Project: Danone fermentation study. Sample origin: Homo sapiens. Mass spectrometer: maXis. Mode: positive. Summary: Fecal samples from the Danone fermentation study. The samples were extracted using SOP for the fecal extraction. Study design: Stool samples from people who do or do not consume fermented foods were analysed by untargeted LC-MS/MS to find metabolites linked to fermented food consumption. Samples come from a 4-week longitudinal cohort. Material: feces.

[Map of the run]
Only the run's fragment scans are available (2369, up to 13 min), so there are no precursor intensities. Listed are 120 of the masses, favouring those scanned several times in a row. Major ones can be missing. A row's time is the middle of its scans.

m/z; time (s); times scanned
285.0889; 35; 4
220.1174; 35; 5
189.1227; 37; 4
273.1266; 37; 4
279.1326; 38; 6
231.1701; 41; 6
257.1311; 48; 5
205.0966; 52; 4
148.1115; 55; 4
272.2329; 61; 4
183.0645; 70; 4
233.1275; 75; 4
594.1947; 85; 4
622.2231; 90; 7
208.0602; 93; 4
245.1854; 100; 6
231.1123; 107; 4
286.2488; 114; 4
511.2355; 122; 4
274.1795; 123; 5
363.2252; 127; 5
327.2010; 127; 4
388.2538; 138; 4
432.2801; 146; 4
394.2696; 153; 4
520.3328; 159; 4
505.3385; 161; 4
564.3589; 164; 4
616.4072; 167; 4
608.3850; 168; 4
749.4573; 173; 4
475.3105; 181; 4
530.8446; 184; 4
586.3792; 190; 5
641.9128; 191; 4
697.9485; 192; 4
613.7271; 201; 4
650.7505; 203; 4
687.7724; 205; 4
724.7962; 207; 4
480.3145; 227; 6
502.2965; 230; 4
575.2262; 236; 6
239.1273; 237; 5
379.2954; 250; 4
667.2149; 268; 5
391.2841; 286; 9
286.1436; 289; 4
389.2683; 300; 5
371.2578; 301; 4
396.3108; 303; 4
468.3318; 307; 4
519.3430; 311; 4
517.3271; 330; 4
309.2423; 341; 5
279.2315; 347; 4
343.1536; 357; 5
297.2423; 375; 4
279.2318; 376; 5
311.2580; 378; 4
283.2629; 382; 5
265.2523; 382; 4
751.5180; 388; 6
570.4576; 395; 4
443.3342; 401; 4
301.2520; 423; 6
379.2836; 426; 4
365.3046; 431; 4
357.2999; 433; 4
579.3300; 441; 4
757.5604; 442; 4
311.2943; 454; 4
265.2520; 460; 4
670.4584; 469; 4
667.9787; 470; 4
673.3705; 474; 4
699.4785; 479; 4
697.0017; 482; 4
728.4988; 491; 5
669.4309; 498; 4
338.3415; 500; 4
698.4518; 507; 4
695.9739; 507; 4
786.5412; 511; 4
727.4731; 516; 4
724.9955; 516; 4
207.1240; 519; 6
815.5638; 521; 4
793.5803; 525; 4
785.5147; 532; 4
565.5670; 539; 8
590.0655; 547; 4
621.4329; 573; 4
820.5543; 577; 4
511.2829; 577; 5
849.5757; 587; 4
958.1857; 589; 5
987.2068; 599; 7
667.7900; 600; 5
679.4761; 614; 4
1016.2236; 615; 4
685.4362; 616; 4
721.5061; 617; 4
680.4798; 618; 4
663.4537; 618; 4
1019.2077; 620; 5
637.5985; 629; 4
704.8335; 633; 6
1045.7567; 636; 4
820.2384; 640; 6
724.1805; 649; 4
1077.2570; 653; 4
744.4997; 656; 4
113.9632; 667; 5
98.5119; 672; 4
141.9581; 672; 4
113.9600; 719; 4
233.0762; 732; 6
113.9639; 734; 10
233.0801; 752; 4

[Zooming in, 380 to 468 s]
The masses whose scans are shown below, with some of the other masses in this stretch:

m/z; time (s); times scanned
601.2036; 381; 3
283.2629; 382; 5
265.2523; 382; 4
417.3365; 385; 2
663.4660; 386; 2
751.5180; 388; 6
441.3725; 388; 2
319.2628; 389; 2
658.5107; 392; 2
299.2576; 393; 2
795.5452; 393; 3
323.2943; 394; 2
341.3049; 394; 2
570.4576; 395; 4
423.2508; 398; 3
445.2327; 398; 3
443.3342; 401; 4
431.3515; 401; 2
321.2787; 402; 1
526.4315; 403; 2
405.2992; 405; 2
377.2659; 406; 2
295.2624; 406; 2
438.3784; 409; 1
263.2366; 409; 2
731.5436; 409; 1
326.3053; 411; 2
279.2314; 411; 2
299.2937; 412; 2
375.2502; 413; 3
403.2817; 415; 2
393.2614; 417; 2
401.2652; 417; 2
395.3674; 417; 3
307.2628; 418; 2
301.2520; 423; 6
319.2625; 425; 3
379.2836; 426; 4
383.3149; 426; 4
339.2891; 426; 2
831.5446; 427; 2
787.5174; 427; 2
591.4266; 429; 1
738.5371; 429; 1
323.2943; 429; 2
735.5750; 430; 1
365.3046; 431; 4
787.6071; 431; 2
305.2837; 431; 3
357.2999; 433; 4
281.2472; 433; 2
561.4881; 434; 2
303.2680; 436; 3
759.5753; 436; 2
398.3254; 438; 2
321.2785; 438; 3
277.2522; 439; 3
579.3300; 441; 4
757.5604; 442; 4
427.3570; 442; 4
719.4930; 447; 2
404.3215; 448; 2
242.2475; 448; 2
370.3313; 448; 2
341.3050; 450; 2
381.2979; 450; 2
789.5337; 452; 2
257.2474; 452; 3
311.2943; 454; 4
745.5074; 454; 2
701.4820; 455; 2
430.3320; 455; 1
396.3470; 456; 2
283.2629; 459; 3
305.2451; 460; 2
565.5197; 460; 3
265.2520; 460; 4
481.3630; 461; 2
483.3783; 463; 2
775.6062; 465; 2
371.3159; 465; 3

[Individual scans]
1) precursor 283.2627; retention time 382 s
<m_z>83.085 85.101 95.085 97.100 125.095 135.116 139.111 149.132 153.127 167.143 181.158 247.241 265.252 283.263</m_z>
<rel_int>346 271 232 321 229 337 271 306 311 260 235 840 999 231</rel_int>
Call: Ion formula C18H35O2+; adduct and structure open. Confidence 1.00.
Peak formulas, by exact mass: 83.085 C6H11+ | 85.101 C6H13+ | 95.085 C7H11+ | 97.100 C7H13+ | 125.095 C8H13O+ | 135.116 C10H15+ | 139.111 C9H15O+ | 149.132 C11H17+ | 153.127 C10H17O+ | 167.143 C11H19O+ | 181.158 C12H21O+ | 247.241 C18H31+ | 265.252 C18H33O+ | 283.263 precursor

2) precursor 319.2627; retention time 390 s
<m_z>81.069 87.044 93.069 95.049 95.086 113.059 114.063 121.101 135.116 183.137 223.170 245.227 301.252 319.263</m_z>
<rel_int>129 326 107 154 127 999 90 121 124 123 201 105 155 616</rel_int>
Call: Ion formula C21H35O2+; adduct and structure open. Confidence 1.00.
Peak formulas, by exact mass: 81.069 C6H9+ | 87.044 C4H7O2+ | 93.069 C7H9+ | 95.049 C6H7O+ | 95.086 C7H11+ | 113.059 C6H9O2+ | 121.101 C9H13+ | 135.116 C10H15+ | 183.137 C11H19O2+ | 223.170 C14H23O2+ | 301.252 C21H33O+ | 319.263 precursor

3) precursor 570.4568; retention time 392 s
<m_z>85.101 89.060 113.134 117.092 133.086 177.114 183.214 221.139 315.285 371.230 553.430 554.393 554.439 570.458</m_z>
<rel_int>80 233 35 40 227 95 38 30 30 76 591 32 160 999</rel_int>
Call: Likely formula C29H60O9 ([M+NH4]+, ion C29H64NO9+). Confidence 0.95. Class: Organooxygen compounds.
Candidates for C29H60O9 [M+NH4]+, with the chance of each: CCCCCCCCCCCCCOCCOCCOCCOCCOCCOCCOCCOCCO 0.33 | CC(C)CCCCCCCCCCOCCOCCOCCOCCOCCOCCOCCOCCO 0.07 | not listed 0.60
Peak formulas, by exact mass: 85.101 C6H13+ | 89.060 C4H9O2+ | 133.086 C6H13O3+ | 177.114 C11H15NO+• | 221.139 C10H21O5+ | 553.430 C29H61O9+ | 570.458 precursor

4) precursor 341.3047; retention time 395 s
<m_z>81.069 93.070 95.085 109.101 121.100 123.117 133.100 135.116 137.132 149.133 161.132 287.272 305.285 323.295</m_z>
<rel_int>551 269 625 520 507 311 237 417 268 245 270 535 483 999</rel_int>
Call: Likely formula C21H40O3 ([M+H]+, ion C21H41O3+). Confidence 0.98.
Candidates for C21H40O3 [M+H]+, with the chance of each: henicosa-12,15-diene-1,2,4-triol, CCCCCC=CCC=CCCCCCCCC(O)CC(O)CO 0.27 | henicosa-12,15-diene-1,2,3-triol, CCCCCC=CCC=CCCCCCCCCC(O)C(O)CO 0.05 | not listed 0.68
Peak formulas, by exact mass: 81.069 C6H9+ | 93.070 C7H9+ | 95.085 C7H11+ | 109.101 C8H13+ | 121.100 C9H13+ | 123.117 C9H15+ | 133.100 C10H13+ | 135.116 C10H15+ | 137.132 C10H17+ | 149.133 C11H17+ | 161.132 C12H17+ | 287.272 C21H35+ | 323.295 C21H39O2+

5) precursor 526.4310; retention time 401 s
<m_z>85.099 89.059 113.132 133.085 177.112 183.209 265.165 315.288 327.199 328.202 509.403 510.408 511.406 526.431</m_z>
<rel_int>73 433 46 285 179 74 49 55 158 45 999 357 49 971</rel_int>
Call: Likely formula C27H56O8 ([M+NH4]+, ion C27H60NO8+). Confidence 0.92.
Candidates for C27H56O8 [M+NH4]+, with the chance of each: CCCCCCCCCCCCCOCCOCCOCCOCCOCCOCCOCCO 0.23 | CC(C)CCCCCCCCCCOCCOCCOCCOCCOCCOCCOCCO 0.16 | not listed 0.61
Peak formulas, by exact mass: 113.132 C8H17+ | 265.165 C12H25O6+ | 327.199 C14H31O8+ | 509.403 C27H57O8+ | 526.431 precursor

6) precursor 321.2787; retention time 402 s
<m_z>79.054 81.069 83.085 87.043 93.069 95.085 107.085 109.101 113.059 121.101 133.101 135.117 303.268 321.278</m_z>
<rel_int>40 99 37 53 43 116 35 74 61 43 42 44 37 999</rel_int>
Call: Ion formula C21H37O2+; adduct and structure open. Confidence 1.00.
Peak formulas, by exact mass: 79.054 C6H7+ | 81.069 C6H9+ | 83.085 C6H11+ | 87.043 C4H7O2+ | 93.069 C7H9+ | 95.085 C7H11+ | 107.085 C8H11+ | 109.101 C8H13+ | 113.059 C6H9O2+ | 121.101 C9H13+ | 133.101 C10H13+ | 135.117 C10H15+ | 303.268 C21H35O+ | 321.278 precursor

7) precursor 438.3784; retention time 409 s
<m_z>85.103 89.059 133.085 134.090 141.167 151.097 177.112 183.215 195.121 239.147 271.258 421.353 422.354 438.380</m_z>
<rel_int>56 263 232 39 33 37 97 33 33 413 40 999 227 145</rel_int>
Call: Likely formula C23H48O6 ([M+NH4]+, ion C23H52NO6+). Confidence 0.96.
Candidates for C23H48O6 [M+NH4]+, with the chance of each: 2-[2-[2-[2-(2-tridecoxyethoxy)ethoxy]ethoxy]ethoxy]ethanol, CCCCCCCCCCCCCOCCOCCOCCOCCOCCO 0.37 | CCCCCCCCCCC(C)COCCOCCOCCOCCOCCO (in silico) 0.03 | not listed 0.60
Peak formulas, by exact mass: 239.147 C10H23O6+ | 421.353 C23H49O6+ | 438.380 precursor

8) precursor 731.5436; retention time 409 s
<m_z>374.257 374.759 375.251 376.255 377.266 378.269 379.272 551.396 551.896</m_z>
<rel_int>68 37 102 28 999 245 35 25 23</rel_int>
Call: Ion formula C42H76NaO8+; adduct and structure open. Confidence 0.99.

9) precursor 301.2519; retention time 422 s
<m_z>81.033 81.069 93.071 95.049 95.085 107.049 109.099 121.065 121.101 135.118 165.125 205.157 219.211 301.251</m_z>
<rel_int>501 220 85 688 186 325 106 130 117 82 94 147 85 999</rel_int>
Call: Ion formula C21H33O+; adduct and structure open. Confidence 0.99.
Peak formulas, by exact mass: 81.033 C5H5O+ | 81.069 C6H9+ | 95.049 C6H7O+ | 95.085 C7H11+ | 107.049 C7H7O+ | 121.065 C8H9O+ | 121.101 C9H13+ | 219.211 C16H27+ | 301.251 precursor

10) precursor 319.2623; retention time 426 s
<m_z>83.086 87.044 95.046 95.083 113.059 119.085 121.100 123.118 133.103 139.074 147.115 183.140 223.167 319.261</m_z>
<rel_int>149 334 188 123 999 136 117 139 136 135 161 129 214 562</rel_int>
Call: Ion formula C21H35O2+; adduct and structure open. Confidence 1.00.
Peak formulas, by exact mass: 83.086 C6H11+ | 87.044 C4H7O2+ | 113.059 C6H9O2+ | 119.085 C9H11+ | 121.100 C9H13+ | 139.074 C8H11O2+ | 147.115 C11H15+ | 223.167 C14H23O2+ | 319.261 precursor

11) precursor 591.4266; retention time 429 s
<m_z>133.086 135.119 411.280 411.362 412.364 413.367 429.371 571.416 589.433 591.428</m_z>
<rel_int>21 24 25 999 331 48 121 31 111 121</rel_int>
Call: Likely formula C35H58O7 ([M+H]+, ion C35H59O7+). Confidence 0.93.
Candidates for C35H58O7 [M+H]+, with the chance of each: CCC(CCC(C)C1CCC2C3C(=O)C=C4CC(OC5OC(CO)C(O)C(O)C5O)CCC4(C)C3CCC12C)C(C)C 0.47 | not listed 0.53
Peak formulas, by exact mass: 411.362 C29H47O+ | 429.371 C29H49O2+ | 591.428 precursor

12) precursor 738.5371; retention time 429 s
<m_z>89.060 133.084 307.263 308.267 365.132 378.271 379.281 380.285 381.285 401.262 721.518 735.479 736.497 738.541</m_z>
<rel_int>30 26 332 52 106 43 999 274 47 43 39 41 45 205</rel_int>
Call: Ion formula probably C36H77NNaO12+. Another ion of the same compound would help confirm this. Confidence 0.61.
Peak formulas, by exact mass: 307.263 C20H35O2+

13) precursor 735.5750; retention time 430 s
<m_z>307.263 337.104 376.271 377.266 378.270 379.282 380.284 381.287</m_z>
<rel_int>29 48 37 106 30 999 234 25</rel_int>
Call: Ion formula C42H80NaO8+; adduct and structure open. Confidence 0.95. Class: Glycerolipids.

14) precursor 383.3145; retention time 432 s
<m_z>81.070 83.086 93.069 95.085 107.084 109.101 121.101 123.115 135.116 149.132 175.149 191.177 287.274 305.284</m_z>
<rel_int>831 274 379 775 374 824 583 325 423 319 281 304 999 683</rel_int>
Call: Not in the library, but it fragments like Avocadene 2-acetate (C=CCCCCCCCCCCCC(O)CC(CO)OC(C)=O) offset by +54.0470 = +C4H6. Ion C23H43O4+, neutral C23H42O4. The link is tentative.
Peak formulas, by exact mass: 81.070 C6H9+ | 83.086 C6H11+ | 93.069 C7H9+ | 95.085 C7H11+ | 107.084 C8H11+ | 109.101 C8H13+ | 121.101 C9H13+ | 135.116 C10H15+ | 149.132 C11H17+ | 287.274 C21H35+ | 305.284 C21H37O+

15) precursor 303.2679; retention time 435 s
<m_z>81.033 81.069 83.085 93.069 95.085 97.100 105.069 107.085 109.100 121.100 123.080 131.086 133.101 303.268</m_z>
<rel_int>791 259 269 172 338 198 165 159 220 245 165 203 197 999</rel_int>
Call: Ion formula C21H35O+; adduct and structure open. Confidence 1.00.
Peak formulas, by exact mass: 81.033 C5H5O+ | 81.069 C6H9+ | 83.085 C6H11+ | 93.069 C7H9+ | 95.085 C7H11+ | 97.100 C7H13+ | 105.069 C8H9+ | 107.085 C8H11+ | 109.100 C8H13+ | 121.100 C9H13+ | 123.080 C8H11O+ | 131.086 C10H11+ | 133.101 C10H13+ | 303.268 precursor

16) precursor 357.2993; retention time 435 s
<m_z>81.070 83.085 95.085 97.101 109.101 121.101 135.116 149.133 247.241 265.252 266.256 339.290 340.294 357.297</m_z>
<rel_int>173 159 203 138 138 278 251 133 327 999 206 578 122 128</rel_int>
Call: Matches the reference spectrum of MG 18:1: C21H40O4, ion [M+H]+. Double-bond position and branching are not determined. Class: monoacylglycerol.
Peak formulas, by exact mass: 81.070 C6H9+ | 83.085 C6H11+ | 95.085 C7H11+ | 97.101 C7H13+ | 109.101 C8H13+ | 121.101 C9H13+ | 135.116 C10H15+ | 149.133 C11H17+ | 247.241 C18H31+ | 265.252 C18H33O+ | 339.290 C21H39O3+ | 357.297 precursor

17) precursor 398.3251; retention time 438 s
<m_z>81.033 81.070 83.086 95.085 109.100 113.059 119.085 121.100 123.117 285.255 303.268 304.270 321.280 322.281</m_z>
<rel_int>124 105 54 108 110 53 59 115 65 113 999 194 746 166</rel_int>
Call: Likely formula C23H40O4 ([M+NH4]+, ion C23H44NO4+). Confidence 0.97.
Peak formulas, by exact mass: 81.033 C5H5O+ | 81.070 C6H9+ | 83.086 C6H11+ | 95.085 C7H11+ | 109.100 C8H13+ | 113.059 C6H9O2+ | 119.085 C9H11+ | 121.100 C9H13+ | 123.117 C9H15+ | 303.268 C21H35O+

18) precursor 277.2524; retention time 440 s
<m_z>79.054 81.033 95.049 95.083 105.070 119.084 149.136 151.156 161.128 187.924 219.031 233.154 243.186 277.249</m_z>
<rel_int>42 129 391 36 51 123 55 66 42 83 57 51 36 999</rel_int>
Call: Small ions: 95.049 C6H7O+, 79.054 C6H7+.

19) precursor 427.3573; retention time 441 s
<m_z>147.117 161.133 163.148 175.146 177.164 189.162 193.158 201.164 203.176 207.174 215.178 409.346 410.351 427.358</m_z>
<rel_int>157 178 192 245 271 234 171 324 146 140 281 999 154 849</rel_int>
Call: Likely formula C29H46O2 ([M+H]+, ion C29H47O2+). Confidence 0.80.
Peak formulas, by exact mass: 147.117 C11H15+ | 163.148 C12H19+ | 193.158 C13H21O+ | 201.164 C15H21+ | 207.174 C14H23O+ | 215.178 C16H23+ | 409.346 C29H45O+ | 427.358 precursor

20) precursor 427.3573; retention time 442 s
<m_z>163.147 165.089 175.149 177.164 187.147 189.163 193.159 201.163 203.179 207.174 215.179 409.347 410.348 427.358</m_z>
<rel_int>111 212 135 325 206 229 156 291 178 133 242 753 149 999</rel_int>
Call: Likely formula C29H46O2 ([M+H]+, ion C29H47O2+). Confidence 0.77.
Peak formulas, by exact mass: 163.147 C12H19+ | 165.089 C10H13O2+ | 177.164 C13H21+ | 187.147 C14H19+ | 189.163 C14H21+ | 193.159 C13H21O+ | 201.163 C15H21+ | 203.179 C15H23+ | 207.174 C14H23O+ | 215.179 C16H23+ | 427.358 precursor

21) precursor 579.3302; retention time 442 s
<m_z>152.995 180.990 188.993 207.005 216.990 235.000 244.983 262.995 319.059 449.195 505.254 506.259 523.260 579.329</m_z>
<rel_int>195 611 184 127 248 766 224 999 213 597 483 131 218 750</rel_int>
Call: Ion formula probably C28H52O10P+. Confidence 0.67.
Peak formulas, by exact mass: 152.995 C3H6O5P+ | 180.990 C4H6O6P+ | 188.993 C6H6O5P+ | 207.005 C6H8O6P+ | 235.000 C7H8O7P+ | 244.983 C8H6O7P+ | 505.254 C24H42O9P+ | 579.329 precursor

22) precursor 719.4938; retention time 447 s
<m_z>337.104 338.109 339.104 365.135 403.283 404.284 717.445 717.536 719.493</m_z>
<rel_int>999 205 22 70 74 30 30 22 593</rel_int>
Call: Ion formula probably C36H72NaO12+. Another ion of the same compound would help confirm this.

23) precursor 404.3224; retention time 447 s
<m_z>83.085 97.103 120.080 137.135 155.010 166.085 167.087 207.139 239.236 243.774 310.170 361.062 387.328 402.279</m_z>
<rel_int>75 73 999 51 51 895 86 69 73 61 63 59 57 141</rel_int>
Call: Small ions: 120.080 C8H10N+, 83.085 C6H11+. Often a marker: 120.080 (phenylalanine immonium); isomers are possible.

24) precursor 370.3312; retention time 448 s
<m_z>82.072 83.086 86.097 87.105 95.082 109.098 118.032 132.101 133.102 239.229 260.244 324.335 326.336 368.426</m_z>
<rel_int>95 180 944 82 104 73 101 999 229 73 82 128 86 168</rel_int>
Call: Likely formula C22H43NO3 ([M+H]+, ion C22H44NO3+). Confidence 0.93. Class: Carboxylic acids and derivatives. This scan alone may not settle the call.
Peak formulas, by exact mass: 83.086 C6H11+ | 86.097 C5H12N+ | 132.101 C6H14NO2+

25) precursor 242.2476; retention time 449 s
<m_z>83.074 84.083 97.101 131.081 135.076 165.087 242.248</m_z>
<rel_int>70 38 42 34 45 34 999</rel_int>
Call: [M+H]+ of C15H31NO; best candidate, uncertain: octapinol, CCCC(CCC)CC1CCN(CCO)CC1.

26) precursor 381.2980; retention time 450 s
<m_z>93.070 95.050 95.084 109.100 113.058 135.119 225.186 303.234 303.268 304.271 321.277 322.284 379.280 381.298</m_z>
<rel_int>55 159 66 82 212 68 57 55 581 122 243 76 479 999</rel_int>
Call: Ion formula probably C23H41O4+. This scan alone may not settle the call. Confidence 0.81.
Peak formulas, by exact mass: 93.070 C7H9+ | 95.050 C6H7O+ | 95.084 C7H11+ | 109.100 C8H13+ | 113.058 C6H9O2+ | 303.268 C21H35O+ | 321.277 C21H37O2+ | 381.298 precursor

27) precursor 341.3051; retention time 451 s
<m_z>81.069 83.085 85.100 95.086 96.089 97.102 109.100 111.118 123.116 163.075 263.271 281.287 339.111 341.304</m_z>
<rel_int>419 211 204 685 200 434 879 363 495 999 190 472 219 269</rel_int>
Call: Ion formula C21H41O3+; adduct and structure open. Confidence 0.98.
Peak formulas, by exact mass: 81.069 C6H9+ | 83.085 C6H11+ | 85.100 C6H13+ | 95.086 C7H11+ | 97.102 C7H13+ | 109.100 C8H13+ | 123.116 C9H15+ | 341.304 precursor

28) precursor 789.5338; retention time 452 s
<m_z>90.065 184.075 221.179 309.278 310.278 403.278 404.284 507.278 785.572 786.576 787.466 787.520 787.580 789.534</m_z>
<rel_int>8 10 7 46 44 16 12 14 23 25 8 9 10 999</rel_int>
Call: Ion formula C40H78NaO13+; adduct and structure open. Another ion of the same compound would help confirm this.

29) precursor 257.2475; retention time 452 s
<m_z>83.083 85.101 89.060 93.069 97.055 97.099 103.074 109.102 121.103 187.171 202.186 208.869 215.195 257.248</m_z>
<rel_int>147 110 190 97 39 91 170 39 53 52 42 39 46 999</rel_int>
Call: Ion formula C16H33O2+; adduct and structure open.

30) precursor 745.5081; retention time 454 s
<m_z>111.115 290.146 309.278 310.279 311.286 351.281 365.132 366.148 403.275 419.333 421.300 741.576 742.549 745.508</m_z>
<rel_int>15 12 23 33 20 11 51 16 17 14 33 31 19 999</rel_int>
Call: Ion formula probably C38H74NaO12+. This scan alone may not settle the call.

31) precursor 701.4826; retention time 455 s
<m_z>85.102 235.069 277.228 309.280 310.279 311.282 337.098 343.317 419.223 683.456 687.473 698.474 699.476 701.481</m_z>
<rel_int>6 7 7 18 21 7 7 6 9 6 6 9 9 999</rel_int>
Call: Ion formula probably C36H70NaO11+. This scan alone may not settle the call.

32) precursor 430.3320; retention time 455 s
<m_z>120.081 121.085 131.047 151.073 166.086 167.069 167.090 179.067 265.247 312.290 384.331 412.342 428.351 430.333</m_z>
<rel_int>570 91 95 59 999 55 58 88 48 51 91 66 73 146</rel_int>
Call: Ion formula C27H44NO3+; adduct and structure open. Confidence 1.00.
Peak formulas, by exact mass: 120.081 C8H10N+ | 166.086 C9H12NO2+ | 167.069 C9H11O3+ | 312.290 C19H38NO2+ | 430.333 precursor

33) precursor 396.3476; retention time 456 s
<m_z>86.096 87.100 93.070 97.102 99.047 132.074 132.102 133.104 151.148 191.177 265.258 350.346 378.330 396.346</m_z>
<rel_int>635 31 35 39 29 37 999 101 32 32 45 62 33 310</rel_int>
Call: A weak lead: FA 18:1 amide of leucine, C24H45NO3, [M+H]+. This scan alone may not settle the call. Confidence 0.67.
Peak formulas, by exact mass: 86.096 C5H12N+ | 132.102 C6H14NO2+ | 396.346 precursor

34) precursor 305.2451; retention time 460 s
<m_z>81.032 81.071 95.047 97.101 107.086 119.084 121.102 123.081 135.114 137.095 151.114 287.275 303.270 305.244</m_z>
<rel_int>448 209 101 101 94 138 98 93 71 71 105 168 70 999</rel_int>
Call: Ion formula C18H34NaO2+; adduct and structure open. Another ion of the same compound would help confirm this. Confidence 0.98.
Peak formulas, by exact mass: 81.032 C3H6NaO+ | 97.101 C7H13+ | 107.086 C8H11+ | 119.084 C9H11+ | 123.081 C8H11O+ | 137.095 C9H13O+ | 305.244 precursor

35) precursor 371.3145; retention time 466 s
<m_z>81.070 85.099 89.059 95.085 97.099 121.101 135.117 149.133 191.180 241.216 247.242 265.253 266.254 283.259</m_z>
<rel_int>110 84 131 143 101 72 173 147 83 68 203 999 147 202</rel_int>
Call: Likely formula C22H42O4 ([M+H]+, ion C22H43O4+). Confidence 0.98. Class: Fatty Acyls.
Candidates for C22H42O4 [M+H]+, with the chance of each: 12-butanoyloxyoctadecanoic acid, CCCCCCC(CCCCCCCCCCC(=O)O)OC(=O)CCC 0.09 | 9-butanoyloxyoctadecanoic acid, CCCCCCCCCC(CCCCCCCC(=O)O)OC(=O)CCC 0.06 | not listed 0.85
Peak formulas, by exact mass: 81.070 C6H9+ | 95.085 C7H11+ | 121.101 C9H13+ | 149.133 C11H17+ | 191.180 C14H23+ | 241.216 C15H29O2+ | 265.253 C18H33O+

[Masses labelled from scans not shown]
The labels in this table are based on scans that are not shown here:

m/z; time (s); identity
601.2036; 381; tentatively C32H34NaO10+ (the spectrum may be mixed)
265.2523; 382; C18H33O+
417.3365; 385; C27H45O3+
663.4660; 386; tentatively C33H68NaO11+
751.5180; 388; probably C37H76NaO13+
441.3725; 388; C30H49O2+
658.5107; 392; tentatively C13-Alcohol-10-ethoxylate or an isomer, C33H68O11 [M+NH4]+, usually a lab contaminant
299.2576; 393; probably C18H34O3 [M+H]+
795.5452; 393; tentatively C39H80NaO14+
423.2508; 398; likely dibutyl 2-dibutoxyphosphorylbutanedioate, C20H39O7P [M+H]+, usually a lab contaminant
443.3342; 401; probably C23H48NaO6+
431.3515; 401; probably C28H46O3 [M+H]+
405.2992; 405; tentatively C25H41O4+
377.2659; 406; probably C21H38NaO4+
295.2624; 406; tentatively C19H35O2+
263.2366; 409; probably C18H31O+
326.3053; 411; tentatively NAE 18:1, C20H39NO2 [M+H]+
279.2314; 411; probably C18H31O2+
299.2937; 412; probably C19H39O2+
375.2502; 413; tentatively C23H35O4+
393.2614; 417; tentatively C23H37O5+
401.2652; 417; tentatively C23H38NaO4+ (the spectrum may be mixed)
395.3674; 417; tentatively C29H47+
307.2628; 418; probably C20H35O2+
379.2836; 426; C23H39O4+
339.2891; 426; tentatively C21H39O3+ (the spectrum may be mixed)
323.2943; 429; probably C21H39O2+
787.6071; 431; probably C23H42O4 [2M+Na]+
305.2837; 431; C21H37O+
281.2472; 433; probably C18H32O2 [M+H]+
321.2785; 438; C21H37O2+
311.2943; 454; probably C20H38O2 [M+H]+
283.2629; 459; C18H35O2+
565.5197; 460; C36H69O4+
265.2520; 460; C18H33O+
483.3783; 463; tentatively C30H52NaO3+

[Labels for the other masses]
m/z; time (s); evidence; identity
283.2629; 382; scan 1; C18H35O2+
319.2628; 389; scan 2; C21H35O2+
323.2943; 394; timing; probably [M+H-H2O]+ of the molecule that gives 341.3049 (C21H40O3)
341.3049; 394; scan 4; probably C21H40O3 [M+H]+
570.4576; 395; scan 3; probably C29H60O9 [M+NH4]+, in a PEG-type series, so probably a contaminant
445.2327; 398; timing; probably [M+Na]+ of the molecule that gives 423.2508 (likely dibutyl 2-dibutoxyphosphorylbutanedioate), usually a lab contaminant
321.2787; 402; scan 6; C21H37O2+
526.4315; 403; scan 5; probably C27H56O8 [M+NH4]+, in a PEG-type series, so probably a contaminant
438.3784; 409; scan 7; probably C23H48O6 [M+NH4]+, in a PEG-type series, so probably a contaminant
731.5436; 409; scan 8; C42H76NaO8+
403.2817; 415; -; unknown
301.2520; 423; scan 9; C21H33O+
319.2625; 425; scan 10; C21H35O2+
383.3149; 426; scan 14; C23H43O4+
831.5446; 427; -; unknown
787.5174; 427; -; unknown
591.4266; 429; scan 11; probably C35H58O7 [M+H]+
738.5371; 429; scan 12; tentatively C36H77NNaO12+
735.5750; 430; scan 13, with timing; probably [2M+Na]+ of the molecule that gives 357.2999 (putatively MG 18:1)
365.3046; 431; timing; probably [M+H-H2O]+ of the molecule that gives 787.6071 (C23H42O4)
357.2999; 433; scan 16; putatively MG 18:1, C21H40O4 [M+H]+
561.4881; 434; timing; probably [2M+H]+ of the molecule that gives 281.2472 (C18H32O2)
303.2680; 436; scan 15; C21H35O+
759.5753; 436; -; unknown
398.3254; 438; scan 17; probably C23H40O4 [M+NH4]+
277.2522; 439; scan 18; unknown
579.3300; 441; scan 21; tentatively C28H52O10P+
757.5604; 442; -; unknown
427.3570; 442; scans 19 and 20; probably C29H46O2 [M+H]+
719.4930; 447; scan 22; tentatively C36H72NaO12+
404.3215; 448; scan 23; unknown
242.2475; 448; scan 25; tentatively octapinol, C15H31NO [M+H]+
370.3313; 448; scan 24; probably C22H43NO3 [M+H]+
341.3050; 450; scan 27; C21H41O3+
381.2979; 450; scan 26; tentatively C23H41O4+
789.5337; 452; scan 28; probably C40H78NaO13+
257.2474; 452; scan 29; probably C16H33O2+
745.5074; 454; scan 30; tentatively C38H74NaO12+
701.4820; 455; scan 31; tentatively C36H70NaO11+
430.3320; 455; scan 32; C27H44NO3+
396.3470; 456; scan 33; tentatively FA 18:1 amide of leucine, C24H45NO3 [M+H]+
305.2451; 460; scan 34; probably C18H34NaO2+
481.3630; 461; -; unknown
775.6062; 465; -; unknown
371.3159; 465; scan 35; probably C22H42O4 [M+H]+

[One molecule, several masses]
- At 394 s, 2 masses probably come from one molecule, C21H40O3: 341.3049 [M+H]+ and 323.2943 [M+H-H2O]+.
- At 398 s, 2 masses probably come from one molecule, likely dibutyl 2-dibutoxyphosphorylbutanedioate (C20H39O7P), usually a lab contaminant: 423.2508 [M+H]+ and 445.2327 [M+Na]+.
- At 431 s, 2 masses probably come from one molecule, C23H42O4: 787.6071 [2M+Na]+ and 365.3046 [M+H-H2O]+.
- At 433 s, 2 masses probably come from one molecule, putatively MG 18:1 (C21H40O4): 357.2999 [M+H]+ and 735.5750 [2M+Na]+.
- At 433 s, 2 masses probably come from one molecule, C18H32O2: 281.2472 [M+H]+ and 561.4881 [2M+H]+.